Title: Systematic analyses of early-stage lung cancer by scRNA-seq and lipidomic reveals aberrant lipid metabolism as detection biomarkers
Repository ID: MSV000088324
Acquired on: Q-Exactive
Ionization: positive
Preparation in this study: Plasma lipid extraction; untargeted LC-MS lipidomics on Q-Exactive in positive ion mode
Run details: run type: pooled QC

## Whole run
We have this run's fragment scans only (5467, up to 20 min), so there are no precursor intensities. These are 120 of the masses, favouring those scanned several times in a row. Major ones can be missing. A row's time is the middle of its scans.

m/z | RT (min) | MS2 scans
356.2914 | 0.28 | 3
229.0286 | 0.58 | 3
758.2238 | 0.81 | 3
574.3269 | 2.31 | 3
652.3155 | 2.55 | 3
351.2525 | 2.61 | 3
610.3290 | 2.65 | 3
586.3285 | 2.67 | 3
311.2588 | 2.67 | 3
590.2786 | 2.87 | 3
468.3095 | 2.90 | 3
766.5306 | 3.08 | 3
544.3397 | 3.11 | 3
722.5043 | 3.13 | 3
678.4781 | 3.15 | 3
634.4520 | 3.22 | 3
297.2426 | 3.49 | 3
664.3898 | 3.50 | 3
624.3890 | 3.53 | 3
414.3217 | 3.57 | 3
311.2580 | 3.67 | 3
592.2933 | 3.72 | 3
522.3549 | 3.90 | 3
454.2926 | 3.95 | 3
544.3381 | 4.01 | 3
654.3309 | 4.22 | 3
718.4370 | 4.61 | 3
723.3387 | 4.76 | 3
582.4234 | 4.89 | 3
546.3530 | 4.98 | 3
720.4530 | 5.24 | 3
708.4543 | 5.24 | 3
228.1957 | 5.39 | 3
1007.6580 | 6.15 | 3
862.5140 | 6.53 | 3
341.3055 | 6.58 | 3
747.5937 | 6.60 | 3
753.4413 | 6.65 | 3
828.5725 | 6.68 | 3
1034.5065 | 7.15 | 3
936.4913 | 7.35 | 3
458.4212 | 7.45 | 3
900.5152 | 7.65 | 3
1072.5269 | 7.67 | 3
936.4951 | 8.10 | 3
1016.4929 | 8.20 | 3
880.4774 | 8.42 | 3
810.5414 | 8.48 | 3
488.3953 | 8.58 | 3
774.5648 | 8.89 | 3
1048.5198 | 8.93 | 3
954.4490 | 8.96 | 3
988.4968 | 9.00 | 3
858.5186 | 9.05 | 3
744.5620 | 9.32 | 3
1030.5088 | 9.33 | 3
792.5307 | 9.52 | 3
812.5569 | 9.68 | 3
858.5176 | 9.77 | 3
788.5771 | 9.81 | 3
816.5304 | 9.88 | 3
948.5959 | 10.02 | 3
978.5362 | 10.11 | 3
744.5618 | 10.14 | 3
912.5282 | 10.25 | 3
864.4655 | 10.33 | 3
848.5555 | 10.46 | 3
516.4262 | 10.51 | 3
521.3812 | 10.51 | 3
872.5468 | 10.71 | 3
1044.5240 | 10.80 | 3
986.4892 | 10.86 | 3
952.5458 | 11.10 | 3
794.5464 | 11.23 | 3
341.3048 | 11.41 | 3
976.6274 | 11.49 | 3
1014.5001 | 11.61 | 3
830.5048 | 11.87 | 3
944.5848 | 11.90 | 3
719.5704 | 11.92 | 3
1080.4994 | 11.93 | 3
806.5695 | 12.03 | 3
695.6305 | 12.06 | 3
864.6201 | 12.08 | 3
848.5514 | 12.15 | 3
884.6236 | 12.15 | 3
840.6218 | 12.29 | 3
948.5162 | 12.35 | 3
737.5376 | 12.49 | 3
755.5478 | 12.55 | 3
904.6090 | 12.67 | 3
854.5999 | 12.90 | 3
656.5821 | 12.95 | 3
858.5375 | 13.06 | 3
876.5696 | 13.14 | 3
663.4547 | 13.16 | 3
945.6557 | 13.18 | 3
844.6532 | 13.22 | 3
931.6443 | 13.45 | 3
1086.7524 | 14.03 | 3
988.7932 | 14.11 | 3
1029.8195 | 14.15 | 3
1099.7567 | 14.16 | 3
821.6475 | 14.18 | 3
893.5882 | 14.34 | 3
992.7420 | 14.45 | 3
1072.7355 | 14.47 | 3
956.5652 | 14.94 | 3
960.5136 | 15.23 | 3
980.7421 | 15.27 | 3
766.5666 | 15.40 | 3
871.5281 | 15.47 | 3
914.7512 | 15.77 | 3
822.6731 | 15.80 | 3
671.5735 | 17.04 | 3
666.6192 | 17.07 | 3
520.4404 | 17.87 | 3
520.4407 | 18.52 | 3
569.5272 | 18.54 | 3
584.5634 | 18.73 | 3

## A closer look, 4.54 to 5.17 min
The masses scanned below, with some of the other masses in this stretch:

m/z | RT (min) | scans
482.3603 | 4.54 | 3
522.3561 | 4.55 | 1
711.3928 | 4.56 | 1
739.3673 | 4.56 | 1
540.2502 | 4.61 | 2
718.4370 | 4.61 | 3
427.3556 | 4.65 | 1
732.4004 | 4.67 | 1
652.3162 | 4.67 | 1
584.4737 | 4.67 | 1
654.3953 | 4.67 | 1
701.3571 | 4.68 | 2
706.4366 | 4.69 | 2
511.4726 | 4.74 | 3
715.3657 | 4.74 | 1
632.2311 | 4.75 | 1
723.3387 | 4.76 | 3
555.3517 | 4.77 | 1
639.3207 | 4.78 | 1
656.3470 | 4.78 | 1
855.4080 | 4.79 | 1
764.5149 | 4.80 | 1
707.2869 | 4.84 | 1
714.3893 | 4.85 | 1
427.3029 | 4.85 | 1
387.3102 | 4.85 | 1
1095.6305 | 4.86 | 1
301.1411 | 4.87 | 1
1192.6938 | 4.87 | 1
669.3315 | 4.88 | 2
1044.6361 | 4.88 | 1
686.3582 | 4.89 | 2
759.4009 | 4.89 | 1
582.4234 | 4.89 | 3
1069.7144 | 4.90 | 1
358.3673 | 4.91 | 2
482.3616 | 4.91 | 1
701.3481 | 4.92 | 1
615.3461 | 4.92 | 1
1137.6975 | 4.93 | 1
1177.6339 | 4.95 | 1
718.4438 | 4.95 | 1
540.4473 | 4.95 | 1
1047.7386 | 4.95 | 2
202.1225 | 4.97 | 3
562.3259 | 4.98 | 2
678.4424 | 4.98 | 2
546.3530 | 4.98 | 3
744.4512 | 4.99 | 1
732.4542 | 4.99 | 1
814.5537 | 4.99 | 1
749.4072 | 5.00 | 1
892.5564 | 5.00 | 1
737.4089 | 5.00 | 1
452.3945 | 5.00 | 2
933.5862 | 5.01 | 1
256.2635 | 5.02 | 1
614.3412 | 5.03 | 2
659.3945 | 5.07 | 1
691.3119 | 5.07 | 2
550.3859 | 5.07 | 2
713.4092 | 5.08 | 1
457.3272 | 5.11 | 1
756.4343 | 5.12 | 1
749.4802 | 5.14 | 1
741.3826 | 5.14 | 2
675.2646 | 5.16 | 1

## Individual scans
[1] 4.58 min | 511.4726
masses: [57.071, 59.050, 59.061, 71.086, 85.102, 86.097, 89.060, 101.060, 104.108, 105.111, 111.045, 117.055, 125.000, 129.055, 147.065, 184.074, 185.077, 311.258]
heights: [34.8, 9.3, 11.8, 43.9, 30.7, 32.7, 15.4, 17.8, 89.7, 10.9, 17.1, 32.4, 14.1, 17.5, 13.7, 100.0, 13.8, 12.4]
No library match. No formula scored well. Small ions: 117.055 C5H9O3+, 104.108 C5H14NO+, 89.060 C4H9O2+, 86.097 C5H12N+, 85.102 C6H13+, 71.086 C5H11+, 59.061 C2H7N2+, 59.050 C3H7O+, 57.071 C4H9+. Commonly read as 104.108 (choline), 89.060 (polyethylene glycol unit), though other structures fit.

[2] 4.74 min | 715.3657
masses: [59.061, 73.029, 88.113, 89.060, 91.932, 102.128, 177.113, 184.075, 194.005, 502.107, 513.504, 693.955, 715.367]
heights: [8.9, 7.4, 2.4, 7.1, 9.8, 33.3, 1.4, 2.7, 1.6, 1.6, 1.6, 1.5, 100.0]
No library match. No formula scored well. Small ions: 102.128 C6H16N+, 89.060 C4H9O2+, 88.113 C5H14N+, 73.029 C3H5O2+, 59.061 C2H7N2+. Commonly read as 89.060 (polyethylene glycol unit), though other structures fit.

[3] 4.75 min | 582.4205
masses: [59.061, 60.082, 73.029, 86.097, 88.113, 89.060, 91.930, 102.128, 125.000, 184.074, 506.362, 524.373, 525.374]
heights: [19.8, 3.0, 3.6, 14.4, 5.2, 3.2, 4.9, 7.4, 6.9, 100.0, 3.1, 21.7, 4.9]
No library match. No formula scored well. Small ions: 102.128 C6H16N+, 88.113 C5H14N+, 86.097 C5H12N+, 59.061 C2H7N2+.

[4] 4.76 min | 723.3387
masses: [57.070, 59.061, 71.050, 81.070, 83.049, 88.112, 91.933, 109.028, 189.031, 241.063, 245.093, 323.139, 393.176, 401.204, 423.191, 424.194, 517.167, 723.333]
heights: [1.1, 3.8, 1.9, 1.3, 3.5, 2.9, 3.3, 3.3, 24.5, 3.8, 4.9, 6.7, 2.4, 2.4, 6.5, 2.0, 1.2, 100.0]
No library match. No formula scored well. Small ions: 88.112 C5H14N+, 81.070 C6H9+, 59.061 C2H7N2+.

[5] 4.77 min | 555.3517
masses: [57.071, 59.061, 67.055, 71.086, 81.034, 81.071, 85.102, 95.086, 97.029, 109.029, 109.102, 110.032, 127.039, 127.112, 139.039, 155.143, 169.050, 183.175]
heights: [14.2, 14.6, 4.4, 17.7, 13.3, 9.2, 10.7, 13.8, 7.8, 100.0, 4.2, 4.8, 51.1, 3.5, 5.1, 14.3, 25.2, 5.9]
Tentative composition C30H51O9+.
Annotated peaks:
- 57.071: C4H9+
- 67.055: C5H7+
- 71.086: C5H11+
- 81.034: C5H5O+
- 81.071: C6H9+
- 85.102: C6H13+
- 95.086: C7H11+
- 97.029: C5H5O2+
- 109.029: C6H5O2+
- 109.102: C8H13+
- 127.039: C6H7O3+
- 139.039: C7H7O3+
- 155.143: C10H19O+
- 169.050: C8H9O4+
- 183.175: C12H23O+

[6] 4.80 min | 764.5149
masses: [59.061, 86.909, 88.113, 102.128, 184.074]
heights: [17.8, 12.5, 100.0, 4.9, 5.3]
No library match. No formula scored well. Small ions: 88.113 C5H14N+, 59.061 C2H7N2+.

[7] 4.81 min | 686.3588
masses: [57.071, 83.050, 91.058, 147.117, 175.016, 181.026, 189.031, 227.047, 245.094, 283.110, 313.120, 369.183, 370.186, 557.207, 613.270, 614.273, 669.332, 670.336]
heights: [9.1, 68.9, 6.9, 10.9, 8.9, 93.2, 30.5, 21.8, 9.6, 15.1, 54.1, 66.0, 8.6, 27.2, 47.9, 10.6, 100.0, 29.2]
C34H58NO9P2+; most likely C34H54O9P2 as [M+NH4]+. No structure assigned.
Annotated peaks:
- 57.071: C4H9+
- 83.050: C5H7O+
- 147.117: C11H15+
- 175.016: C6H8O4P+
- 181.026: C5H10O5P+
- 189.031: C7H10O4P+
- 227.047: C10H12O4P+
- 245.094: C11H18O4P+
- 283.110: C14H20O4P+
- 313.120: C15H22O5P+
- 369.183: C19H30O5P+
- 557.207: C26H39O9P2+
- 613.270: C30H47O9P2+ (C4H11N lost)
- 669.332: C34H55O9P2+ (NH3 lost)

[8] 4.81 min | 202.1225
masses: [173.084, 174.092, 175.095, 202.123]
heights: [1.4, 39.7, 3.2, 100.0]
[M+H]+ of C13H15NO; best candidate, uncertain: 6-ethoxy-2,4-dimethylquinoline, CCOc1ccc2nc(C)cc(C)c2c1. Class: Quinolines and derivatives.
Candidates for C13H15NO [M+H]+, with the chance of each:
- 6-ethoxy-2,4-dimethylquinoline, CCOc1ccc2nc(C)cc(C)c2c1, p=67%
- not listed, p=33%
Annotated peaks:
- 174.092: C11H12NO+ (C2H4 lost)
- 202.123: precursor

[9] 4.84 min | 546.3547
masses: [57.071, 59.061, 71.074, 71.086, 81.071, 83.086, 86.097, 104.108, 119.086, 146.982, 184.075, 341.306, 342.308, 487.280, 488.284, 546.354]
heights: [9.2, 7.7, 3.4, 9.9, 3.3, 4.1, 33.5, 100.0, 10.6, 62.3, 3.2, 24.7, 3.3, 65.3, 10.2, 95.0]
LPC 18:0, C26H54NO7P, [M+Na]+ (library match). Class: lysophosphatidylcholine.
Annotated peaks:
- 57.071: C4H9+
- 71.086: C5H11+
- 81.071: C6H9+
- 83.086: C6H11+
- 86.097: C5H12N+
- 104.108: C5H14NO+
- 146.982: C2H5NaO4P+
- 341.306: C21H41O3+
- 487.280: C23H45NaO7P+ (C3H9N lost)
- 546.354: precursor

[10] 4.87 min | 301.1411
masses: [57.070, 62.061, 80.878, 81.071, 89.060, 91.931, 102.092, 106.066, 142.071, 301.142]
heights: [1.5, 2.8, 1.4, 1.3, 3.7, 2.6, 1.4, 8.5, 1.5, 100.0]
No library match. No formula scored well. Small ions: 106.066 C7H8N+, 89.060 C4H9O2+, 81.071 C6H9+, 62.061 C2H8NO+, 57.070 C4H9+. Commonly read as 89.060 (polyethylene glycol unit), though other structures fit.

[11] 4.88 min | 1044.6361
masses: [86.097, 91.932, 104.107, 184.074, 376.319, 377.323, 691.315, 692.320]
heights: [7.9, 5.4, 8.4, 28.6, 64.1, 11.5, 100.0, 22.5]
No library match. No formula scored well. Small ions: 104.107 C5H14NO+, 86.097 C5H12N+.

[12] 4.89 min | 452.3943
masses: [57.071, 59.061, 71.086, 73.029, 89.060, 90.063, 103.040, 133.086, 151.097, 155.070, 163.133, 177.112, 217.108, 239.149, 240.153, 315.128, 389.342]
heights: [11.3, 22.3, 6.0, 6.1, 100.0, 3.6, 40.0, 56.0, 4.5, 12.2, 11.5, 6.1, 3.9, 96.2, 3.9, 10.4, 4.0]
Likely CCCCCCCCCCCCCCOCCOCCOCCOCCOCCO or a close isomer (C24H50O6, [M+NH4]+). Class: Organooxygen compounds.
Annotated peaks:
- 57.071: C4H9+
- 71.086: C5H11+
- 73.029: C3H5O2+
- 103.040: C4H7O3+
- 151.097: C6H15O4+
- 155.070: C8H11O3+
- 163.133: C8H19O3+
- 239.149: C10H23O6+

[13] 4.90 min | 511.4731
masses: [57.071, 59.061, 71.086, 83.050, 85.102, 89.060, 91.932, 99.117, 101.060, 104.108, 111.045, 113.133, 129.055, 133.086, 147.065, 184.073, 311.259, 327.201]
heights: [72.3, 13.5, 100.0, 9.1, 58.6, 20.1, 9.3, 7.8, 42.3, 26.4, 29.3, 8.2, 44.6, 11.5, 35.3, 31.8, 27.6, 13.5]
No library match. No formula scored well. Small ions: 113.133 C8H17+, 104.108 C5H14NO+, 99.117 C7H15+, 89.060 C4H9O2+, 85.102 C6H13+, 71.086 C5H11+, 59.061 C2H7N2+, 57.071 C4H9+. Commonly read as 104.108 (choline), 89.060 (polyethylene glycol unit), though other structures fit.

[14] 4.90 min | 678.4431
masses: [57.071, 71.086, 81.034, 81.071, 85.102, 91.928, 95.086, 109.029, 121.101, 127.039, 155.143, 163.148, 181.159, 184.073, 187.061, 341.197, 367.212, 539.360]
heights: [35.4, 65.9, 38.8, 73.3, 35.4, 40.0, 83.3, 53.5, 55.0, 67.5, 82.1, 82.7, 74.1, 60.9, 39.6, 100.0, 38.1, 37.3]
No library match. No formula scored well. Small ions: 121.101 C9H13+, 95.086 C7H11+, 85.102 C6H13+, 81.071 C6H9+, 71.086 C5H11+, 57.071 C4H9+.

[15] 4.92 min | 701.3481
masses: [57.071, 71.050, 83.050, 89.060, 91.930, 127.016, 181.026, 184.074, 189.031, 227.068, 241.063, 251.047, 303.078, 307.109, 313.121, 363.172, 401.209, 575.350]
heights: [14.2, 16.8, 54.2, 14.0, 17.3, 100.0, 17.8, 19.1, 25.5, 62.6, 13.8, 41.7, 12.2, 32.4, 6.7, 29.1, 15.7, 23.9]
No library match. No formula scored well. Small ions: 89.060 C4H9O2+, 57.071 C4H9+.

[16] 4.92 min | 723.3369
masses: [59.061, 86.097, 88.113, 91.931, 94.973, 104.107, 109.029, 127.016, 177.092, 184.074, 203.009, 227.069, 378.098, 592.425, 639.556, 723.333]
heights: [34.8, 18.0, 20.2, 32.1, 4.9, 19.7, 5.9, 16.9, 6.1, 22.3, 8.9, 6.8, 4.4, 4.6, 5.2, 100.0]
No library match. No formula scored well. Small ions: 104.107 C5H14NO+, 88.113 C5H14N+, 86.097 C5H12N+, 59.061 C2H7N2+. Commonly read as 104.107 (choline), though other structures fit.

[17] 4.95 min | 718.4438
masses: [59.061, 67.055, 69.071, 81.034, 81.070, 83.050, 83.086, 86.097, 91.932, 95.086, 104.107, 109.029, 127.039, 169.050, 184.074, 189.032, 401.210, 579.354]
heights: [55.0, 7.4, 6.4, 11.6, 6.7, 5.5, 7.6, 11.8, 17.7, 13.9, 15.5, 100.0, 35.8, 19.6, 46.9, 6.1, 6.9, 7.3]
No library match. No formula scored well. Small ions: 104.107 C5H14NO+, 95.086 C7H11+, 86.097 C5H12N+, 83.086 C6H11+, 81.070 C6H9+, 69.071 C5H9+, 67.055 C5H7+, 59.061 C2H7N2+. Commonly read as 104.107 (choline), though other structures fit.

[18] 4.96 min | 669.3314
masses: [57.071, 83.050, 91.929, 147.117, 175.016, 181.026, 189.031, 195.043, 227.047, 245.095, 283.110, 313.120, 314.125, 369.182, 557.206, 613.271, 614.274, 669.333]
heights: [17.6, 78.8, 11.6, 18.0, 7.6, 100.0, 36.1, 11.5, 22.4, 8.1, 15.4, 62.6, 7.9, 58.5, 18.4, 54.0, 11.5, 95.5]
Comes out with scan 7, and together they fit one molecule, C34H54O9P2, as [M+NH4]+ there and [M+H]+ here. That would make the ion C34H55O9P2+.
Candidates for C34H54O9P2 [M+H]+, with the chance of each:
- COP(=O)(OCC1(CO)COP(=O)(Oc2ccc(C(C)(C)C)cc2C(C)(C)C)OC1)Oc1ccc(C(C)(C)C)cc1C(C)(C)C (in silico), p=19%
- not listed, p=81%
Annotated peaks:
- 57.071: C4H9+
- 83.050: C5H7O+
- 147.117: C11H15+
- 175.016: C6H8O4P+
- 181.026: C5H10O5P+
- 189.031: C7H10O4P+
- 195.043: C6H12O5P+
- 227.047: C10H12O4P+
- 245.095: C11H18O4P+
- 283.110: C14H20O4P+
- 313.120: C15H22O5P+
- 369.182: C19H30O5P+
- 557.206: C26H39O9P2+
- 613.271: C30H47O9P2+ (C4H8 lost)
- 669.333: precursor

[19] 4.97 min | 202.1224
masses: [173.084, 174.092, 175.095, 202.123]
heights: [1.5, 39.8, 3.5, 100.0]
[M+H]+ of C13H15NO; best candidate, uncertain: 6-ethoxy-2,4-dimethylquinoline, CCOc1ccc2nc(C)cc(C)c2c1. Class: Quinolines and derivatives.
Candidates for C13H15NO [M+H]+, with the chance of each:
- 6-ethoxy-2,4-dimethylquinoline, CCOc1ccc2nc(C)cc(C)c2c1, p=67%
- not listed, p=33%
Annotated peaks:
- 174.092: C11H12NO+ (C2H4 lost)
- 202.123: precursor

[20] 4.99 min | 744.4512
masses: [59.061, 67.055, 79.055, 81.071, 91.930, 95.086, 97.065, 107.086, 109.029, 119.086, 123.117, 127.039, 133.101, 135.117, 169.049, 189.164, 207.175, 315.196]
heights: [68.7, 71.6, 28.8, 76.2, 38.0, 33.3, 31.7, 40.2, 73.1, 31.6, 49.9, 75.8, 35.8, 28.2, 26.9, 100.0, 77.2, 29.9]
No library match. No formula scored well. Small ions: 135.117 C10H15+, 133.101 C10H13+, 123.117 C9H15+, 119.086 C9H11+, 107.086 C8H11+, 95.086 C7H11+, 81.071 C6H9+, 79.055 C6H7+, 67.055 C5H7+, 59.061 C2H7N2+.

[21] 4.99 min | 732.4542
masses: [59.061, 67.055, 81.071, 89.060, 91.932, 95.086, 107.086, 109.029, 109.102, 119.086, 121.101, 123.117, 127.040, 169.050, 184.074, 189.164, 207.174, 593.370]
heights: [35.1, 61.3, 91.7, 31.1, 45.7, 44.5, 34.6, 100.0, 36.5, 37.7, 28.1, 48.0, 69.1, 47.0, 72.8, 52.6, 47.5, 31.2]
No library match. No formula scored well. Small ions: 123.117 C9H15+, 121.101 C9H13+, 119.086 C9H11+, 109.102 C8H13+, 107.086 C8H11+, 95.086 C7H11+, 89.060 C4H9O2+, 81.071 C6H9+, 67.055 C5H7+, 59.061 C2H7N2+. Commonly read as 89.060 (polyethylene glycol unit), though other structures fit.

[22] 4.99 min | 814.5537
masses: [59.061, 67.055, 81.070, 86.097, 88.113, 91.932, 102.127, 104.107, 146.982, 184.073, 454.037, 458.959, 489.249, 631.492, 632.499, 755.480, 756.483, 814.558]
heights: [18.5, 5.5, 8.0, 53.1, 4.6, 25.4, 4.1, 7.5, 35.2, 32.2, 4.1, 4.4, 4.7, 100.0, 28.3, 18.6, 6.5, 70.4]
Probably PC 34:1;O2, C42H82NO10P, as [M+Na]+.
Annotated peaks:
- 67.055: C5H7+
- 81.070: C6H9+
- 86.097: C5H12N+
- 88.113: C5H14N+
- 102.127: C6H16N+
- 104.107: C5H14NO+
- 146.982: C2H5NaO4P+
- 814.558: precursor

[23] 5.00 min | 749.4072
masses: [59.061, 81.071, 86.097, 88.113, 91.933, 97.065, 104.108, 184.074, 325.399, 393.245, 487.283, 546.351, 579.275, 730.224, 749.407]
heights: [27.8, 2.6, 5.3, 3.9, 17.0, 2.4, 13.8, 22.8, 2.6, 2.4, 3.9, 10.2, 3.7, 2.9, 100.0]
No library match. No formula scored well. Small ions: 104.108 C5H14NO+, 88.113 C5H14N+, 86.097 C5H12N+, 81.071 C6H9+, 59.061 C2H7N2+. Commonly read as 104.108 (choline), though other structures fit.

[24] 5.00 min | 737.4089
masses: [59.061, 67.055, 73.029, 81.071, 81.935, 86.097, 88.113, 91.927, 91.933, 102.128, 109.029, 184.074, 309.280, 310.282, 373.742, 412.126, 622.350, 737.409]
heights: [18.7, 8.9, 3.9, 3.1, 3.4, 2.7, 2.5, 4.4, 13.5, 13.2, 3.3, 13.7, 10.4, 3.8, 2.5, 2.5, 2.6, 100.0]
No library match. No formula scored well. Small ions: 102.128 C6H16N+, 88.113 C5H14N+, 86.097 C5H12N+, 81.071 C6H9+, 73.029 C3H5O2+, 67.055 C5H7+, 59.061 C2H7N2+.

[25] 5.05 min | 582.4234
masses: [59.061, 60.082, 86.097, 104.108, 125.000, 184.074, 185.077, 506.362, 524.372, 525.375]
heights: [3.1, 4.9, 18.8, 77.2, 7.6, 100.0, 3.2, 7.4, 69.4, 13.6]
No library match. No formula scored well. Small ions: 104.108 C5H14NO+, 86.097 C5H12N+. Commonly read as 104.108 (choline), though other structures fit.

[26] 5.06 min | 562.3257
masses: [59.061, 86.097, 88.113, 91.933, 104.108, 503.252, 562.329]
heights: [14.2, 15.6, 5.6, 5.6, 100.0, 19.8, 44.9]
This mass peaks at the same time as that of scan 9, and together they fit one molecule, C26H54NO7P, as [M+Na]+ there and [M+K]+ here. A weak lead: LPC 18:0, C26H54NO7P, [M+K]+.
Annotated peaks:
- 86.097: C5H12N+
- 88.113: C5H14N+
- 104.108: C5H14NO+
- 503.252: C23H45KO7P+ (C3H9N lost)
- 562.329: precursor

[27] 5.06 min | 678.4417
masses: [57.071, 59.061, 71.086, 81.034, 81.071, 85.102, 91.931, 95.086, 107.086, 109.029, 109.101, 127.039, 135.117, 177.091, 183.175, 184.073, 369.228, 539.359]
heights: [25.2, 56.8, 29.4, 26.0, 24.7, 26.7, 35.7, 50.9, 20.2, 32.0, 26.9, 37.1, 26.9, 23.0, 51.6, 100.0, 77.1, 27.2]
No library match. No formula scored well. Small ions: 135.117 C10H15+, 109.101 C8H13+, 107.086 C8H11+, 95.086 C7H11+, 85.102 C6H13+, 81.071 C6H9+, 71.086 C5H11+, 59.061 C2H7N2+, 57.071 C4H9+.

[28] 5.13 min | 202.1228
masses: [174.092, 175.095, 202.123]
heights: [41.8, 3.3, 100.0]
[M+H]+ of C13H15NO; best candidate, uncertain: 6-ethoxy-2,4-dimethylquinoline, CCOc1ccc2nc(C)cc(C)c2c1. Class: Quinolines and derivatives.
Candidates for C13H15NO [M+H]+, with the chance of each:
- 6-ethoxy-2,4-dimethylquinoline, CCOc1ccc2nc(C)cc(C)c2c1, p=67%
- not listed, p=33%
Annotated peaks:
- 174.092: C11H12NO+ (C2H4 lost)
- 202.123: precursor

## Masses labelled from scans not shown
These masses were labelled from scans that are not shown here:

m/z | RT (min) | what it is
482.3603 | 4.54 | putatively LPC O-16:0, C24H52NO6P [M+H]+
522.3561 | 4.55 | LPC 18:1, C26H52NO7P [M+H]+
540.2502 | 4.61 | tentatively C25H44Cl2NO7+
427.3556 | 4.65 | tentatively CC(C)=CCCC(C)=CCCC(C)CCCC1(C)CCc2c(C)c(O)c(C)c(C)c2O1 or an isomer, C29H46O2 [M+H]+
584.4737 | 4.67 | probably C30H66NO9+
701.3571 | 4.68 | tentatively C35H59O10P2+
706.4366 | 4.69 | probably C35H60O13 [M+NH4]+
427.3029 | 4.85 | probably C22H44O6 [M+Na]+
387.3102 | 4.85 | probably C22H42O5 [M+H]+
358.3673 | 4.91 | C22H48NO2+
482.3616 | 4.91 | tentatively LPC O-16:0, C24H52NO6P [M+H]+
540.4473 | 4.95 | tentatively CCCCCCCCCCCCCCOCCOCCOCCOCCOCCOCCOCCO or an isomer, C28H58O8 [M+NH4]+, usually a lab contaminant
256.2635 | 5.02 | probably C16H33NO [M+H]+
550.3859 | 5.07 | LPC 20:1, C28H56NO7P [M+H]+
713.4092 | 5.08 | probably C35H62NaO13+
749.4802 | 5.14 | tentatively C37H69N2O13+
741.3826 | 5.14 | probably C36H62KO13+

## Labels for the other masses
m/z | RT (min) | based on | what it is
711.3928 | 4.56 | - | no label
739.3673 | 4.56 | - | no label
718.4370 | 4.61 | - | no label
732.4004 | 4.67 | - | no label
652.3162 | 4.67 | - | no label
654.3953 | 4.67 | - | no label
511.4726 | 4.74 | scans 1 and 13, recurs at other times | no label (perhaps background, or a peak's tail)
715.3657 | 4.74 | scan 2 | no label
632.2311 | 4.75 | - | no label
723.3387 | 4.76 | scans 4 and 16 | no label
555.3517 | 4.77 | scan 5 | tentatively C30H51O9+
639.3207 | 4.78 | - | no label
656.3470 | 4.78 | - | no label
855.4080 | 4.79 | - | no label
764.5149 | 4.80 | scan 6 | no label
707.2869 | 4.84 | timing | probably [M+K]+ of the molecule that gives 669.3315 (C34H54O9P2)
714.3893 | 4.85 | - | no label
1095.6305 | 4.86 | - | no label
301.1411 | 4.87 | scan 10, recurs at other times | no label (perhaps background, or a peak's tail)
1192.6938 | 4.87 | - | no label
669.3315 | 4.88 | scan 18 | probably C34H54O9P2 [M+H]+
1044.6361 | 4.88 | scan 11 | no label
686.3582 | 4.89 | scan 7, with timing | probably [M+NH4]+ of the molecule that gives 669.3315 (C34H54O9P2)
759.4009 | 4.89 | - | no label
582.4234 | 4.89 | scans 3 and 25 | no label
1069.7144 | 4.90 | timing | probably [2M+Na]+ of the molecule that gives 546.3530 (putatively LPC 18:0)
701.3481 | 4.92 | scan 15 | no label
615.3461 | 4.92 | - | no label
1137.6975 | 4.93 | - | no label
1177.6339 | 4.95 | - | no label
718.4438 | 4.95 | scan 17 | no label
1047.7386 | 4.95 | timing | probably [2M+H]+ of the molecule that gives 546.3530 (putatively LPC 18:0)
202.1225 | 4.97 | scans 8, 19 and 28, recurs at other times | tentatively 6-ethoxy-2,4-dimethylquinoline, C13H15NO [M+H]+ (perhaps background, or a peak's tail)
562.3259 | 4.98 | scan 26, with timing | probably [M+K]+ of the molecule that gives 546.3530 (putatively LPC 18:0)
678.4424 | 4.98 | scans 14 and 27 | no label
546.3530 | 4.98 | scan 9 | putatively LPC 18:0, C26H54NO7P [M+Na]+
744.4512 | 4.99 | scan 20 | no label
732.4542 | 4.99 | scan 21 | no label
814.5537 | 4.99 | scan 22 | likely PC 34:1;O2, C42H82NO10P [M+Na]+
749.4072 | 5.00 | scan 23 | no label
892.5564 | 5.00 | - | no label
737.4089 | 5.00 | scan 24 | no label
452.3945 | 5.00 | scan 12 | likely CCCCCCCCCCCCCCOCCOCCOCCOCCOCCO or an isomer, C24H50O6 [M+NH4]+, usually a lab contaminant
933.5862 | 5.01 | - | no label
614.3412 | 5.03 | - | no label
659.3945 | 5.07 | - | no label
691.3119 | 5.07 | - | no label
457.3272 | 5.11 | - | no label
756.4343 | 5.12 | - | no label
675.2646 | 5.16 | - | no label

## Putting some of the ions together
- At 4.88 min, 3 masses probably come from one molecule, C34H54O9P2: 669.3315 [M+H]+, 686.3582 [M+NH4]+ and 707.2869 [M+K]+.
- At 4.98 min, 4 masses probably come from one molecule, putatively LPC 18:0 (C26H54NO7P): 546.3530 [M+Na]+, 562.3259 [M+K]+, 1047.7386 [2M+H]+ and 1069.7144 [2M+Na]+.